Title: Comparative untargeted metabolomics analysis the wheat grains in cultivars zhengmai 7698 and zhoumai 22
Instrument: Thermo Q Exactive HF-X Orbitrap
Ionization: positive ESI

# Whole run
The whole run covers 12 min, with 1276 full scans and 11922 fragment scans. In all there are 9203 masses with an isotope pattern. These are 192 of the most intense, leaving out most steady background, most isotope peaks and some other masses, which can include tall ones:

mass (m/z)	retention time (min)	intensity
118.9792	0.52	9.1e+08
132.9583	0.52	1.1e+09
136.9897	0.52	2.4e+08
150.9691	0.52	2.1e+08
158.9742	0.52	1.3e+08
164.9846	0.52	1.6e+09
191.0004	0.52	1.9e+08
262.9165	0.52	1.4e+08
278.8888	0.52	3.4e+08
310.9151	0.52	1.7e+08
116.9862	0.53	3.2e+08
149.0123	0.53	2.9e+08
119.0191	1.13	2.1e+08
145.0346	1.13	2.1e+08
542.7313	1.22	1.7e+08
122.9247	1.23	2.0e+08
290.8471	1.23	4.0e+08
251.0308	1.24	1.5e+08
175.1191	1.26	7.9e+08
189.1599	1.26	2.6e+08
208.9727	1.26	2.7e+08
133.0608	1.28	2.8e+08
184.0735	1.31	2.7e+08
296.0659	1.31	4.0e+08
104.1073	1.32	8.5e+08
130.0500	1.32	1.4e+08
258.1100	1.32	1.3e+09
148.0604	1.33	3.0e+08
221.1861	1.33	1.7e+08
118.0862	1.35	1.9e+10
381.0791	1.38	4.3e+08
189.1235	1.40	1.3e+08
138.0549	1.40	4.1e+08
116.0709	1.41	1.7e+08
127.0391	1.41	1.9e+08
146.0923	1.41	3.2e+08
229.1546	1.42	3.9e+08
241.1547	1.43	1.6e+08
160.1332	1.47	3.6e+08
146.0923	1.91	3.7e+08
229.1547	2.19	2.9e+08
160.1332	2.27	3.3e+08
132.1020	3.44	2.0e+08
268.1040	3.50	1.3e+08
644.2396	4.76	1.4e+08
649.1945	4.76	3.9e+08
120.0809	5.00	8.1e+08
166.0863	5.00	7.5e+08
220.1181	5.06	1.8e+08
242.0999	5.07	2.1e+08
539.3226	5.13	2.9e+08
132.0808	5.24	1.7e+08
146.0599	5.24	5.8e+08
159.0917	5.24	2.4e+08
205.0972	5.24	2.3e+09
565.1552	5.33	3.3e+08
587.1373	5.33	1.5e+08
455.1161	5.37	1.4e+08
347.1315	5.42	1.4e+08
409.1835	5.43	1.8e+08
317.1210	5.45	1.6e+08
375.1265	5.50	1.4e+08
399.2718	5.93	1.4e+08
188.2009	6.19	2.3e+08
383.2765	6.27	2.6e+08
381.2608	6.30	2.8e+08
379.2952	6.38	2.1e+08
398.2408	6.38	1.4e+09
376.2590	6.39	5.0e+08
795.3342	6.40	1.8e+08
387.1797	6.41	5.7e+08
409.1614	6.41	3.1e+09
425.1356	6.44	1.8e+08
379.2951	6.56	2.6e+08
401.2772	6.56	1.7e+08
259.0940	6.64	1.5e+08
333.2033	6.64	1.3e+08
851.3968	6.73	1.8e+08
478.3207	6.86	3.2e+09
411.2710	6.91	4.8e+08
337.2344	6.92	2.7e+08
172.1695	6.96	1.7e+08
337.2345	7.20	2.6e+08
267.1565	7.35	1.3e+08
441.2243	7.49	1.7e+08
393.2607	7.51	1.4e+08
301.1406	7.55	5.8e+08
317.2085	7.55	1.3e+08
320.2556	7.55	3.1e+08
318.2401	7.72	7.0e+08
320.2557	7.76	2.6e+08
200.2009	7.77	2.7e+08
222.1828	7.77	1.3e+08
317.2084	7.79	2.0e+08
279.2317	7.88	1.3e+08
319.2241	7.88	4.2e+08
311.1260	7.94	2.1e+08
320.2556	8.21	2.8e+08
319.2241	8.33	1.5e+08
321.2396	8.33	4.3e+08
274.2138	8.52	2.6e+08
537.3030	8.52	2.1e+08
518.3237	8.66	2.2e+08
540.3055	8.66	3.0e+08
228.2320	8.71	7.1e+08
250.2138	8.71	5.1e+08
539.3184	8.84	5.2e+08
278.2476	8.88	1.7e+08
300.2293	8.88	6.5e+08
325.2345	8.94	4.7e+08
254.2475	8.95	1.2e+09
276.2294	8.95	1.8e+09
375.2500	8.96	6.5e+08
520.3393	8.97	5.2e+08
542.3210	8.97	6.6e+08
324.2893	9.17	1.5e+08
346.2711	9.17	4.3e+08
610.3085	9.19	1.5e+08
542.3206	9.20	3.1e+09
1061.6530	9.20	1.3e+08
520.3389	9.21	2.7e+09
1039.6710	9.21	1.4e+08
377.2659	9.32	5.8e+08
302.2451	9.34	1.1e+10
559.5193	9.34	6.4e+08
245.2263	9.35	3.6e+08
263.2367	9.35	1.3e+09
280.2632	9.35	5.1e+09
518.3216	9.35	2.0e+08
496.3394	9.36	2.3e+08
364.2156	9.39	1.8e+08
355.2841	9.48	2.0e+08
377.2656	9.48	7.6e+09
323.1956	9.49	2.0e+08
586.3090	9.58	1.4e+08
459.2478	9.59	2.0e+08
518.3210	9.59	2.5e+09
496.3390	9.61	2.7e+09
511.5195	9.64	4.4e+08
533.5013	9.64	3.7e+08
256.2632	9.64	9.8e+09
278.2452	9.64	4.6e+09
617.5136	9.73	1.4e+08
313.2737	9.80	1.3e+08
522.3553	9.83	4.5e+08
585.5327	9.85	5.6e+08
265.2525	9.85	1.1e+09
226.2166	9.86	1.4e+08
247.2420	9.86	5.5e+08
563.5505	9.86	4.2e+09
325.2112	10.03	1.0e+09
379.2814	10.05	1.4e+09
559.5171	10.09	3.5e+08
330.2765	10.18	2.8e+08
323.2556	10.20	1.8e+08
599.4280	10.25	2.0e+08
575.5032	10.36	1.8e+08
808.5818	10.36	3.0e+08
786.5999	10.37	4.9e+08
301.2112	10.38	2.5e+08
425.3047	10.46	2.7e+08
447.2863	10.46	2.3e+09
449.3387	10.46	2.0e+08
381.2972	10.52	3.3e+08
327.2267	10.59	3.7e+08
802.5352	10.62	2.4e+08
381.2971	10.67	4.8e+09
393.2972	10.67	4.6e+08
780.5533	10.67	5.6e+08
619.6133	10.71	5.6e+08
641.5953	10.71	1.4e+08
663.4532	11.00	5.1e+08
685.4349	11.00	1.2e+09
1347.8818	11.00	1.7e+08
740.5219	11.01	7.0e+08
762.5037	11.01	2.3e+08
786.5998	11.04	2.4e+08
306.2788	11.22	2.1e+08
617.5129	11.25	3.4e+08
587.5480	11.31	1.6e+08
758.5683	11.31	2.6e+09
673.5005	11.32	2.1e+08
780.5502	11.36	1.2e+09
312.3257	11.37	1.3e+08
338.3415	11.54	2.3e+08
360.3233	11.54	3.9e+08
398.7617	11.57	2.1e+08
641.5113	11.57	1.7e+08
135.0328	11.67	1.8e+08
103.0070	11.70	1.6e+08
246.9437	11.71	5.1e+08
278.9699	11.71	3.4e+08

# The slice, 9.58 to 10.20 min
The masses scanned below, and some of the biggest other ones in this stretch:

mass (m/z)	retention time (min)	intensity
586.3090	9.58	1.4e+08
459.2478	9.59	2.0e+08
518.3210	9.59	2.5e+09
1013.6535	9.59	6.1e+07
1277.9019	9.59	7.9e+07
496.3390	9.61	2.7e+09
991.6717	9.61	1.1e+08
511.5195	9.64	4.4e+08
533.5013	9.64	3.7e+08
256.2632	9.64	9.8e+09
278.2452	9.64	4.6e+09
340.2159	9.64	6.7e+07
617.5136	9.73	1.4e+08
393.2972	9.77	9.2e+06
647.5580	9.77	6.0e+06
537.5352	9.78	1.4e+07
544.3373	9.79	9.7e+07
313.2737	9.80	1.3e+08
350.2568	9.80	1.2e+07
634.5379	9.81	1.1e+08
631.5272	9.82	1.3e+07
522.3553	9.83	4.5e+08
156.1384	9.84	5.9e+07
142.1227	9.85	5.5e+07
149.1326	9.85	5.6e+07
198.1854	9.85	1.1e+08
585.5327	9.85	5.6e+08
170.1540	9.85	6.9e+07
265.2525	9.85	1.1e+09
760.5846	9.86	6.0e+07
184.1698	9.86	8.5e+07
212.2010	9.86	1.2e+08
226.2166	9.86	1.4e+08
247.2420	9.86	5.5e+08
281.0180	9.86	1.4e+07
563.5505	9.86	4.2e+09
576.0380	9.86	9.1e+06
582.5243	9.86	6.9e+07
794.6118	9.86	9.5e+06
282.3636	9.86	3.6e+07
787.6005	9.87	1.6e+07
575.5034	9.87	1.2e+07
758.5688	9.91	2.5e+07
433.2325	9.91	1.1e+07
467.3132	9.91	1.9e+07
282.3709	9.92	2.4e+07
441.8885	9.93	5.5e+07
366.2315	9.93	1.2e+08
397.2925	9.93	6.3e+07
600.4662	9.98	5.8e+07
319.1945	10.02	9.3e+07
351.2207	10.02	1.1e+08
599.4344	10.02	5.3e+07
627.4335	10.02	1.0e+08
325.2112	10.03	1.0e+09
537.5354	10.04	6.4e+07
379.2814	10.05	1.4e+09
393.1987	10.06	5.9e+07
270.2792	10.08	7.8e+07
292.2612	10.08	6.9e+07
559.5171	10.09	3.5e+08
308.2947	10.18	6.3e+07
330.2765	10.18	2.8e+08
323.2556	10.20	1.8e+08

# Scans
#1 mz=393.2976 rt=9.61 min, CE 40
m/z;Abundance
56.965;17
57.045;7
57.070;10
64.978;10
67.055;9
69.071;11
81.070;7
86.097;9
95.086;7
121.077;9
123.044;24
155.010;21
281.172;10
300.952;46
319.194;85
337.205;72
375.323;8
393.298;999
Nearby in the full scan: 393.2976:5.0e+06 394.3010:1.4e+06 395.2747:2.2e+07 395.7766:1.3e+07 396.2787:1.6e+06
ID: Small ions: 121.077 C7H9N2+, 95.086 C7H11+, 86.097 C5H12N+, 81.070 C6H9+, 69.071 C5H9+, 67.055 C5H7+, 57.070 C4H9+, 57.045 C2H5N2+.

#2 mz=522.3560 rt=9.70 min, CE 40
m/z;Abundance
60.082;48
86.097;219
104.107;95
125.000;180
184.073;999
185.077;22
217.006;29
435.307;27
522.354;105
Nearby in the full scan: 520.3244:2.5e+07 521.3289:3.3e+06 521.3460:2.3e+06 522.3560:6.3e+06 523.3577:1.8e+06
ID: Level 3: LPC 18:1 | C26H52NO7P | [M+H]+.
Annotated peaks: 60.082 C3H10N+; 86.097 C5H12N+; 104.107 C5H14NO+; 125.000 C2H6O4P+; 184.073 C5H15NO4P+; 522.354 precursor

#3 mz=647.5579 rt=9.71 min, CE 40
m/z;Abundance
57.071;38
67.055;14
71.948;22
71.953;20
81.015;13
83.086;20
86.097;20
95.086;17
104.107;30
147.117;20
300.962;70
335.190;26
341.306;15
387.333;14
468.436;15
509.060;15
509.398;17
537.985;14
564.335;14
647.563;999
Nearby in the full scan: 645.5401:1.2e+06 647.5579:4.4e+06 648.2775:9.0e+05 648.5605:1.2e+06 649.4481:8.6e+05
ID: Small ions: 147.117 C11H15+, 104.107 C5H14NO+, 95.086 C7H11+, 86.097 C5H12N+, 83.086 C6H11+, 57.071 C4H9+. Possible markers: 104.107 (choline), 86.097 (leucine or isoleucine immonium).

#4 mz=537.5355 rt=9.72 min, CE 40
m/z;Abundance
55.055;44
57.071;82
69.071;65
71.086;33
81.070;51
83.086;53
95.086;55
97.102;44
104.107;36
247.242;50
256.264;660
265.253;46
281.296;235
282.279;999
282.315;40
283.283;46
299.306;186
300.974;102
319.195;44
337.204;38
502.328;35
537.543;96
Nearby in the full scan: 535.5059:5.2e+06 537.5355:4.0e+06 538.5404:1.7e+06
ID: C34H69N2O2+; most likely C34H68N2O2 as [M+H]+. No structure assigned. (p = 0.84).
Annotated peaks: 55.055 C4H7+; 57.071 C4H9+; 69.071 C5H9+; 81.070 C6H9+; 83.086 C6H11+; 95.086 C7H11+; 97.102 C7H13+; 256.264 C16H34NO+; 265.253 C18H33O+; 281.296 C18H37N2+; 282.279 C18H36NO+; 299.306 C18H39N2O+; 537.543 precursor
Structure candidates for C34H68N2O2 [M+H]+, most likely first: N-[2-(hexadecanoylamino)ethyl]hexadecanamide, CCCCCCCCCCCCCCCC(=O)NCCNC(=O)CCCCCCCCCCCCCCC, p=0.31; 18-(hexadecanoylamino)octadecanamide, CCCCCCCCCCCCCCCC(=O)NCCCCCCCCCCCCCCCCCC(N)=O, p=0.12; 2-[2-(hexadecanoylamino)ethyl]hexadecanamide, CCCCCCCCCCCCCCCC(=O)NCCC(CCCCCCCCCCCCCC)C(N)=O, p=0.07; N-[4-(tetradecanoylamino)butyl]hexadecanamide, CCCCCCCCCCCCCCCC(=O)NCCCCNC(=O)CCCCCCCCCCCCC, p=0.04; not listed, p=0.46

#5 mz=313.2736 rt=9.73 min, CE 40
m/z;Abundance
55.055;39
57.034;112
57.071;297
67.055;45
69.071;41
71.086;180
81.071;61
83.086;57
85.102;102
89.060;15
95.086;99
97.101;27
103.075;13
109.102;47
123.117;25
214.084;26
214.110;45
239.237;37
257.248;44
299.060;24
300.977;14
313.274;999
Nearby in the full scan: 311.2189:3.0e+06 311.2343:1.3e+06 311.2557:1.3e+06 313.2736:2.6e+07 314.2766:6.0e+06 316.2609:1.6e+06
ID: The ion is C19H37O3+. (p = 1.00). Likely class: Glycerolipids.
Annotated peaks: 55.055 C4H7+; 57.034 C3H5O+; 57.071 C4H9+; 67.055 C5H7+; 69.071 C5H9+; 71.086 C5H11+; 81.071 C6H9+; 83.086 C6H11+; 85.102 C6H13+; 95.086 C7H11+; 97.101 C7H13+; 103.075 C5H11O2+; 109.102 C8H13+; 123.117 C9H15+; 239.237 C16H31O+ (C3H6O2 lost); 257.248 C16H33O2+ (C3H4O lost); 313.274 precursor

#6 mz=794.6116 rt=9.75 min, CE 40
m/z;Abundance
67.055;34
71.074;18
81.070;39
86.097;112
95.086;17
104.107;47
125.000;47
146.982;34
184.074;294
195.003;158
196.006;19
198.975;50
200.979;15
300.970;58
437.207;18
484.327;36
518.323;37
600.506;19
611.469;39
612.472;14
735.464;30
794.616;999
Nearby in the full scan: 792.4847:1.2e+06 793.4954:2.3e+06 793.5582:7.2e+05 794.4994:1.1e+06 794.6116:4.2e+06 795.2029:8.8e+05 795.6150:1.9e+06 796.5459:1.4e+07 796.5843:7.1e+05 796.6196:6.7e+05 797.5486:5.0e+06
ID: Small ions: 104.107 C5H14NO+, 95.086 C7H11+, 86.097 C5H12N+, 81.070 C6H9+, 67.055 C5H7+. Possible markers: 104.107 (choline).

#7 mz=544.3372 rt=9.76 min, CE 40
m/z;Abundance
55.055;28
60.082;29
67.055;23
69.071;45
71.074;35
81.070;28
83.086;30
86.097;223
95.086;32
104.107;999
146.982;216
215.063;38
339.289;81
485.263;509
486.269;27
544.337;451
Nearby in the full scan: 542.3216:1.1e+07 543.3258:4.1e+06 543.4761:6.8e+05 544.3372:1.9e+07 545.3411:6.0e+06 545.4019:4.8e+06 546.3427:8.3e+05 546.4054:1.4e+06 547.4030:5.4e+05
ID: [M+Na]+ of LPC 18:1, C26H52NO7P; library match, given at the level the spectrum supports.
Annotated peaks: 81.070 C6H9+; 83.086 C6H11+; 86.097 C5H12N+; 95.086 C7H11+; 104.107 C5H14NO+; 146.982 C2H5NaO4P+; 485.263 C23H43NaO7P+ (C3H9N lost); 544.337 precursor

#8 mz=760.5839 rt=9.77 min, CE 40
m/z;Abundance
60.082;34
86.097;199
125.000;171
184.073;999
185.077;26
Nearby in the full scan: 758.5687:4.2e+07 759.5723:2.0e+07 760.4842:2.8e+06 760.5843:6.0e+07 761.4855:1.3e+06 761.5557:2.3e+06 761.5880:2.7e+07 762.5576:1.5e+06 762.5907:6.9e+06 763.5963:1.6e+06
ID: PC 34:1, C42H82NO8P, [M+H]+; phosphatidylcholine by its class-specific fragments.
Annotated peaks: 86.097 C5H12N+; 125.000 C2H6O4P+; 184.073 C5H15NO4P+

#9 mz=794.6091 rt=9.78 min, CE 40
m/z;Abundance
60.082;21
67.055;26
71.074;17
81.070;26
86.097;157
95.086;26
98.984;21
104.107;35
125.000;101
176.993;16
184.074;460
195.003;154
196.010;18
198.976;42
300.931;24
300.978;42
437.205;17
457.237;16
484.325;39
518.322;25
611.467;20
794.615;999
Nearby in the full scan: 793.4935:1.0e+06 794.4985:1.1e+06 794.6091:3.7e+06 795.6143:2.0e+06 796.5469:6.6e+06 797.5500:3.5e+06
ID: ether phosphatidylcholine; PC O-38:5; C46H84NO7P; [M+H]+.
Annotated peaks: 60.082 C3H10N+; 67.055 C5H7+; 81.070 C6H9+; 86.097 C5H12N+; 95.086 C7H11+; 98.984 H4O4P+; 104.107 C5H14NO+; 125.000 C2H6O4P+; 184.074 C5H15NO4P+; 794.615 precursor

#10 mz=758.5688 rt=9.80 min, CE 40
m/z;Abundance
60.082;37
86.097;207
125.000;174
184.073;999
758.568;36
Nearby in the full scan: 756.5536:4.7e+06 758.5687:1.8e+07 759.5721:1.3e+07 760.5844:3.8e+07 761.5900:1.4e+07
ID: Level 3: PC 34:2 | C42H80NO8P | [M+H]+.
Annotated peaks: 86.097 C5H12N+; 125.000 C2H6O4P+; 184.073 C5H15NO4P+; 758.568 precursor

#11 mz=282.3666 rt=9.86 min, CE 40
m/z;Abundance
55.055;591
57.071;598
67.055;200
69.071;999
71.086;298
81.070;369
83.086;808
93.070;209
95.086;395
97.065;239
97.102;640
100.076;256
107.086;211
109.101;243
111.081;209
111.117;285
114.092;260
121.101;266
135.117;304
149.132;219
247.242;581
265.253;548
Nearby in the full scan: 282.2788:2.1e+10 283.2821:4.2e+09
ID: Small ions: 81.070 C6H9+, 71.086 C5H11+, 69.071 C5H9+, 67.055 C5H7+, 57.071 C4H9+, 55.055 C4H7+. The spectrum may be mixed.

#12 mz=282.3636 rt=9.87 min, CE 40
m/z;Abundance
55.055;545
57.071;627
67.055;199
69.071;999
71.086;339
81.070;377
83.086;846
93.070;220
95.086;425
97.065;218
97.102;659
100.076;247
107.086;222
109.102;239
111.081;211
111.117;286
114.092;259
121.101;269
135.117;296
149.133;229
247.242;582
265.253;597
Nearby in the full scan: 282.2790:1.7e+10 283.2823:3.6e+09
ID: Small ions: 81.070 C6H9+, 71.086 C5H11+, 69.071 C5H9+, 67.055 C5H7+, 57.071 C4H9+, 55.055 C4H7+. The spectrum may be mixed.

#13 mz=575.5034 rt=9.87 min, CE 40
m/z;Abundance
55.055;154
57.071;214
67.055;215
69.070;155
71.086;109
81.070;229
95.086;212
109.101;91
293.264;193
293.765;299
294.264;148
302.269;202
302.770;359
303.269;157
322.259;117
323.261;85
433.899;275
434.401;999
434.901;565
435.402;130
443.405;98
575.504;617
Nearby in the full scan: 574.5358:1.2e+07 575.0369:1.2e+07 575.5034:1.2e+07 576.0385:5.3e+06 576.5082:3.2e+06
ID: The ion is C37H67O4+. A better scan would help confirm this. Much of the strong signal is not assigned to this ion. The spectrum may be mixed.

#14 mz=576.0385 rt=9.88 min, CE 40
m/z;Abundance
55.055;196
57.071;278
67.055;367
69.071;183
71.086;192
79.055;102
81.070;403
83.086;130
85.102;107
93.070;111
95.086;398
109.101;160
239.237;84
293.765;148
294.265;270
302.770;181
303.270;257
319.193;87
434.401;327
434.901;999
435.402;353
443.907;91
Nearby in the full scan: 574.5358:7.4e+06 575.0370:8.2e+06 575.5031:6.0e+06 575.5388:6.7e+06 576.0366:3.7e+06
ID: Small ions: 109.101 C8H13+, 95.086 C7H11+, 93.070 C7H9+, 85.102 C6H13+, 83.086 C6H11+, 81.070 C6H9+, 79.055 C6H7+, 71.086 C5H11+, 69.071 C5H9+, 67.055 C5H7+, 57.071 C4H9+, 55.055 C4H7+. The spectrum may be mixed.

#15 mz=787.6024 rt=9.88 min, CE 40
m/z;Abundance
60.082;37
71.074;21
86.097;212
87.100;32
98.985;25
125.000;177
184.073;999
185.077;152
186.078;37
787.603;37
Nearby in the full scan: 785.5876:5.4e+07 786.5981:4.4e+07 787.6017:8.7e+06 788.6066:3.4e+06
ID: The ion is C44H85NO8P+. (p = 0.92) Likely class: Glycerophospholipids. The selected precursor is its M+1 isotope peak.

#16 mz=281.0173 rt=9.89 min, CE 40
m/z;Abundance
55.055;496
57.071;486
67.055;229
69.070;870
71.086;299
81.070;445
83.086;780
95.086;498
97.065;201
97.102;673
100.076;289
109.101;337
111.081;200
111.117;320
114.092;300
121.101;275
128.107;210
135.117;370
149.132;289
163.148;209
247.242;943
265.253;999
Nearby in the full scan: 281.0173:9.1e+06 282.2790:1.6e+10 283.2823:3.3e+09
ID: Small ions: 100.076 C5H10NO+, 71.086 C5H11+, 69.070 C5H9+, 67.055 C5H7+, 57.071 C4H9+, 55.055 C4H7+.

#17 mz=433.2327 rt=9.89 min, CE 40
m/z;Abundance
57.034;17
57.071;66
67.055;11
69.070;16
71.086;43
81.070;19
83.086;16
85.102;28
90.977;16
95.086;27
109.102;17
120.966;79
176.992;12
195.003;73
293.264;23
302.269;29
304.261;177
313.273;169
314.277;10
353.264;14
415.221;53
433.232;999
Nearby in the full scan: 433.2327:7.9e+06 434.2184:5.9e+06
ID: Probably LPA 16:0, C19H39O7P, as [M+Na]+. (p = 0.79).
Annotated peaks: 57.034 C3H5O+; 57.071 C4H9+; 67.055 C5H7+; 69.070 C5H9+; 71.086 C5H11+; 81.070 C6H9+; 83.086 C6H11+; 85.102 C6H13+; 95.086 C7H11+; 109.102 C8H13+; 176.992 C3H7NaO5P+; 195.003 C3H9NaO6P+; 433.232 precursor

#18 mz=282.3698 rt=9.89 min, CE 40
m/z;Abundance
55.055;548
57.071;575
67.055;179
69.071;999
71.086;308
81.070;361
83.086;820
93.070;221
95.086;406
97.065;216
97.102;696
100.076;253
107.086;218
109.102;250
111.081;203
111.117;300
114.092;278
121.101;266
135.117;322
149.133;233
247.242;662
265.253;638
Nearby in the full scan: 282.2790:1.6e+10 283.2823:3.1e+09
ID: Small ions: 81.070 C6H9+, 71.086 C5H11+, 69.071 C5H9+, 67.055 C5H7+, 57.071 C4H9+, 55.055 C4H7+. The spectrum may be mixed.

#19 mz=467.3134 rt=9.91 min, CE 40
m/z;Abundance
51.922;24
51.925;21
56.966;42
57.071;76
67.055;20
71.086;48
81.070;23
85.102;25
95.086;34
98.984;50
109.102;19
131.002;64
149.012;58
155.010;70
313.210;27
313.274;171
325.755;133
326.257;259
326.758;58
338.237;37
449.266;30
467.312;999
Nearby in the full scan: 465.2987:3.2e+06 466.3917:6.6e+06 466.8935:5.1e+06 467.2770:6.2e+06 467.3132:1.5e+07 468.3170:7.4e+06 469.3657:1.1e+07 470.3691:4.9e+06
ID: Best ion formula, uncertain: C28H44NaO4+. This ion alone may not settle the call.

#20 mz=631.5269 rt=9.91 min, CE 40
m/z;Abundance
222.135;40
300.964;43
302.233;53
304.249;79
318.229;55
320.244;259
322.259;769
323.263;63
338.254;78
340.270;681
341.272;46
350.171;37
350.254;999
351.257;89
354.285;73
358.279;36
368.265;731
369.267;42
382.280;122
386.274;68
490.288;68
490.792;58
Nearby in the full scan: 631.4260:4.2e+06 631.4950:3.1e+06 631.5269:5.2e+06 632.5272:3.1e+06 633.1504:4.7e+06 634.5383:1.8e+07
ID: Tentative formulas, best first: C35H71N2O7+, score 0.16. The spectrum may be mixed.

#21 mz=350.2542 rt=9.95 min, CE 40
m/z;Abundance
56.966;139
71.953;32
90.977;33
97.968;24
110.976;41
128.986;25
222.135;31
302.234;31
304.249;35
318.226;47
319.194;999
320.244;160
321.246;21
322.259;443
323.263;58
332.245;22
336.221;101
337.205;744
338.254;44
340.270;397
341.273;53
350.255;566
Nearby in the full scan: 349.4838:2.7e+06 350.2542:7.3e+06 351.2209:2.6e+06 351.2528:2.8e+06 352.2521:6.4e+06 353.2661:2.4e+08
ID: Losses from the precursor: CO to 322.259, CH2O to 320.244.

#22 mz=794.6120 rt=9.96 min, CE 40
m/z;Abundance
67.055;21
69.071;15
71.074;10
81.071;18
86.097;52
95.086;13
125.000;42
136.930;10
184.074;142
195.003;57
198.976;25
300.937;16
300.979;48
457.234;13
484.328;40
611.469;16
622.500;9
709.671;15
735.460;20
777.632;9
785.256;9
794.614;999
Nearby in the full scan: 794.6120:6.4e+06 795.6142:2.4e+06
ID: Small ions: 95.086 C7H11+, 86.097 C5H12N+, 81.071 C6H9+, 69.071 C5H9+, 67.055 C5H7+.

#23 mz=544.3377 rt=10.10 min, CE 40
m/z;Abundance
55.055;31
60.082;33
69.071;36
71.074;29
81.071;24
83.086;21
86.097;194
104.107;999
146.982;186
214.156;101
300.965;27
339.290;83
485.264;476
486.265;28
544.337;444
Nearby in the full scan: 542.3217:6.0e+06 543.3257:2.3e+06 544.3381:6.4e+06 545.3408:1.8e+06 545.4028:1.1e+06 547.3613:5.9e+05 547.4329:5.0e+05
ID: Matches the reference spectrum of LPC 18:1: C26H52NO7P, ion [M+Na]+. (lysophosphatidylcholine).
Annotated peaks: 81.071 C6H9+; 83.086 C6H11+; 86.097 C5H12N+; 104.107 C5H14NO+; 146.982 C2H5NaO4P+; 339.290 C21H39O3+; 485.264 C23H43NaO7P+ (C3H9N lost); 544.337 precursor

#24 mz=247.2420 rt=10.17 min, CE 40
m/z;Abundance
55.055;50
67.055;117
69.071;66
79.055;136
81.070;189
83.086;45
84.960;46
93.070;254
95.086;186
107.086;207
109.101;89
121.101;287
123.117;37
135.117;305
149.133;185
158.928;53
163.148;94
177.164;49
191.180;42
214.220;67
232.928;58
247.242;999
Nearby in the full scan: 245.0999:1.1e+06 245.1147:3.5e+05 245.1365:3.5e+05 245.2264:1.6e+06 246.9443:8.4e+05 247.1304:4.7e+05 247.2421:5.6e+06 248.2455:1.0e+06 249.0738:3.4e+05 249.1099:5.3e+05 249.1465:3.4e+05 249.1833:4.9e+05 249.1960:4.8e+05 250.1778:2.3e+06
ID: The ion is C18H31+. (p = 1.00).
Annotated peaks: 55.055 C4H7+; 67.055 C5H7+; 69.071 C5H9+; 79.055 C6H7+; 81.070 C6H9+; 83.086 C6H11+; 93.070 C7H9+; 95.086 C7H11+; 107.086 C8H11+; 109.101 C8H13+; 121.101 C9H13+; 123.117 C9H15+; 135.117 C10H15+; 149.133 C11H17+ (C7H14 lost); 163.148 C12H19+ (C6H12 lost); 177.164 C13H21+ (C5H10 lost); 191.180 C14H23+ (C4H8 lost); 247.242 precursor

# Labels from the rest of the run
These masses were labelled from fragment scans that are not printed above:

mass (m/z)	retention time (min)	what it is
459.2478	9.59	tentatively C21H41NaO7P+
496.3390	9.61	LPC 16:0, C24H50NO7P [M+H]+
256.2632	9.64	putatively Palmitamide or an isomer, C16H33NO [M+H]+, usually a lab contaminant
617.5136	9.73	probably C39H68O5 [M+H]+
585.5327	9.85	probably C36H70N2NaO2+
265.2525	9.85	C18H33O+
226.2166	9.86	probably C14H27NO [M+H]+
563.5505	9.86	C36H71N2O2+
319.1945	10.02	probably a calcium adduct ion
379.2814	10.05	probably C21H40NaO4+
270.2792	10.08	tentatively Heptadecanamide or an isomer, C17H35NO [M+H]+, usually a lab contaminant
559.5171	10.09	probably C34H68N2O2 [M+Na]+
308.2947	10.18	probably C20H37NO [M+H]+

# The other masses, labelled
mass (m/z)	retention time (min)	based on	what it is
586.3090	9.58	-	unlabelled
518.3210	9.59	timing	probably [M+Na]+ of the molecule that gives 496.3390 (LPC 16:0)
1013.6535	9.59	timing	probably [2M+Na]+ of the molecule that gives 496.3390 (LPC 16:0)
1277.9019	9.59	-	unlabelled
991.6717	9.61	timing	probably [2M+H]+ of the molecule that gives 496.3390 (LPC 16:0)
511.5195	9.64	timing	probably [2M+H]+ of the molecule that gives 256.2632 (putatively Palmitamide or an isomer), usually a lab contaminant
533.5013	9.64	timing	probably [2M+Na]+ of the molecule that gives 256.2632 (putatively Palmitamide or an isomer), usually a lab contaminant
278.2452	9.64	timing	probably [M+Na]+ of the molecule that gives 256.2632 (putatively Palmitamide or an isomer), usually a lab contaminant
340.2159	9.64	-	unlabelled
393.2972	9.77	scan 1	unlabelled
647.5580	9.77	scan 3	unlabelled
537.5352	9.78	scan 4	probably C34H68N2O2 [M+H]+
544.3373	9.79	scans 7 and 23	putatively LPC 18:1, C26H52NO7P [M+Na]+
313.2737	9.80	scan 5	C19H37O3+
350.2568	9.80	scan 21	unlabelled
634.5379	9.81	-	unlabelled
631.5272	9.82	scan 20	unlabelled
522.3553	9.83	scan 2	LPC 18:1, C26H52NO7P [M+H]+
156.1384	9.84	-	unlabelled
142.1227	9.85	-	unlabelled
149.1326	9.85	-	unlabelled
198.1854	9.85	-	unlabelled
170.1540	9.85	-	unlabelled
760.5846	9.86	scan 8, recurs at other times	PC 34:1, C42H82NO8P [M+H]+ (perhaps background, or a peak's tail)
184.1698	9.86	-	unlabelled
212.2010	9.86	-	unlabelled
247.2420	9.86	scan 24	C18H31+
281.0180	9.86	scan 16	unlabelled
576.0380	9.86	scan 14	unlabelled
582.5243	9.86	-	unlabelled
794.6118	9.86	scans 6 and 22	unlabelled
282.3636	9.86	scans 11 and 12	unlabelled
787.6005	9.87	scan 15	perhaps an isotope peak of C44H85NO8P+
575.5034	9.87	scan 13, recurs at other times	probably C37H67O4+ (the spectrum may be mixed) (perhaps background, or a peak's tail)
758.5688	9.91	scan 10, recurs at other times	PC 34:2, C42H80NO8P [M+H]+ (perhaps background, or a peak's tail)
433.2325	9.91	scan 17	likely LPA 16:0, C19H39O7P [M+Na]+
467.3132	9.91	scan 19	tentatively C28H44NaO4+
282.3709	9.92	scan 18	unlabelled
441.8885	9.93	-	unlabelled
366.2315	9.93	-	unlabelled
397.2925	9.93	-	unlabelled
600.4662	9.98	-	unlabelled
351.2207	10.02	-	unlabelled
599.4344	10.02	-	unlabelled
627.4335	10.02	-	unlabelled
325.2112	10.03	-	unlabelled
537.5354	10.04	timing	probably [M+H]+ of the molecule that gives 559.5171 (C34H68N2O2)
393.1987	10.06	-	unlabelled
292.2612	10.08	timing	probably [M+Na]+ of the molecule that gives 270.2792 (tentatively Heptadecanamide or an isomer), usually a lab contaminant
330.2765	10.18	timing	probably [M+Na]+ of the molecule that gives 308.2947 (C20H37NO)
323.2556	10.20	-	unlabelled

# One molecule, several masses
- At 9.61 min, 4 masses probably come from one molecule, LPC 16:0 (C24H50NO7P): 496.3390 [M+H]+, 518.3210 [M+Na]+, 991.6717 [2M+H]+ and 1013.6535 [2M+Na]+.
- At 9.64 min, 4 masses probably come from one molecule, putatively Palmitamide or an isomer (C16H33NO), usually a lab contaminant: 256.2632 [M+H]+, 278.2452 [M+Na]+, 511.5195 [2M+H]+ and 533.5013 [2M+Na]+.
- At 10.08 min, 2 masses probably come from one molecule, tentatively Heptadecanamide or an isomer (C17H35NO), usually a lab contaminant: 270.2792 [M+H]+ and 292.2612 [M+Na]+.
- At 10.09 min, 2 masses probably come from one molecule, C34H68N2O2: 559.5171 [M+Na]+ and 537.5354 [M+H]+.
- At 10.18 min, 2 masses probably come from one molecule, C20H37NO: 308.2947 [M+H]+ and 330.2765 [M+Na]+.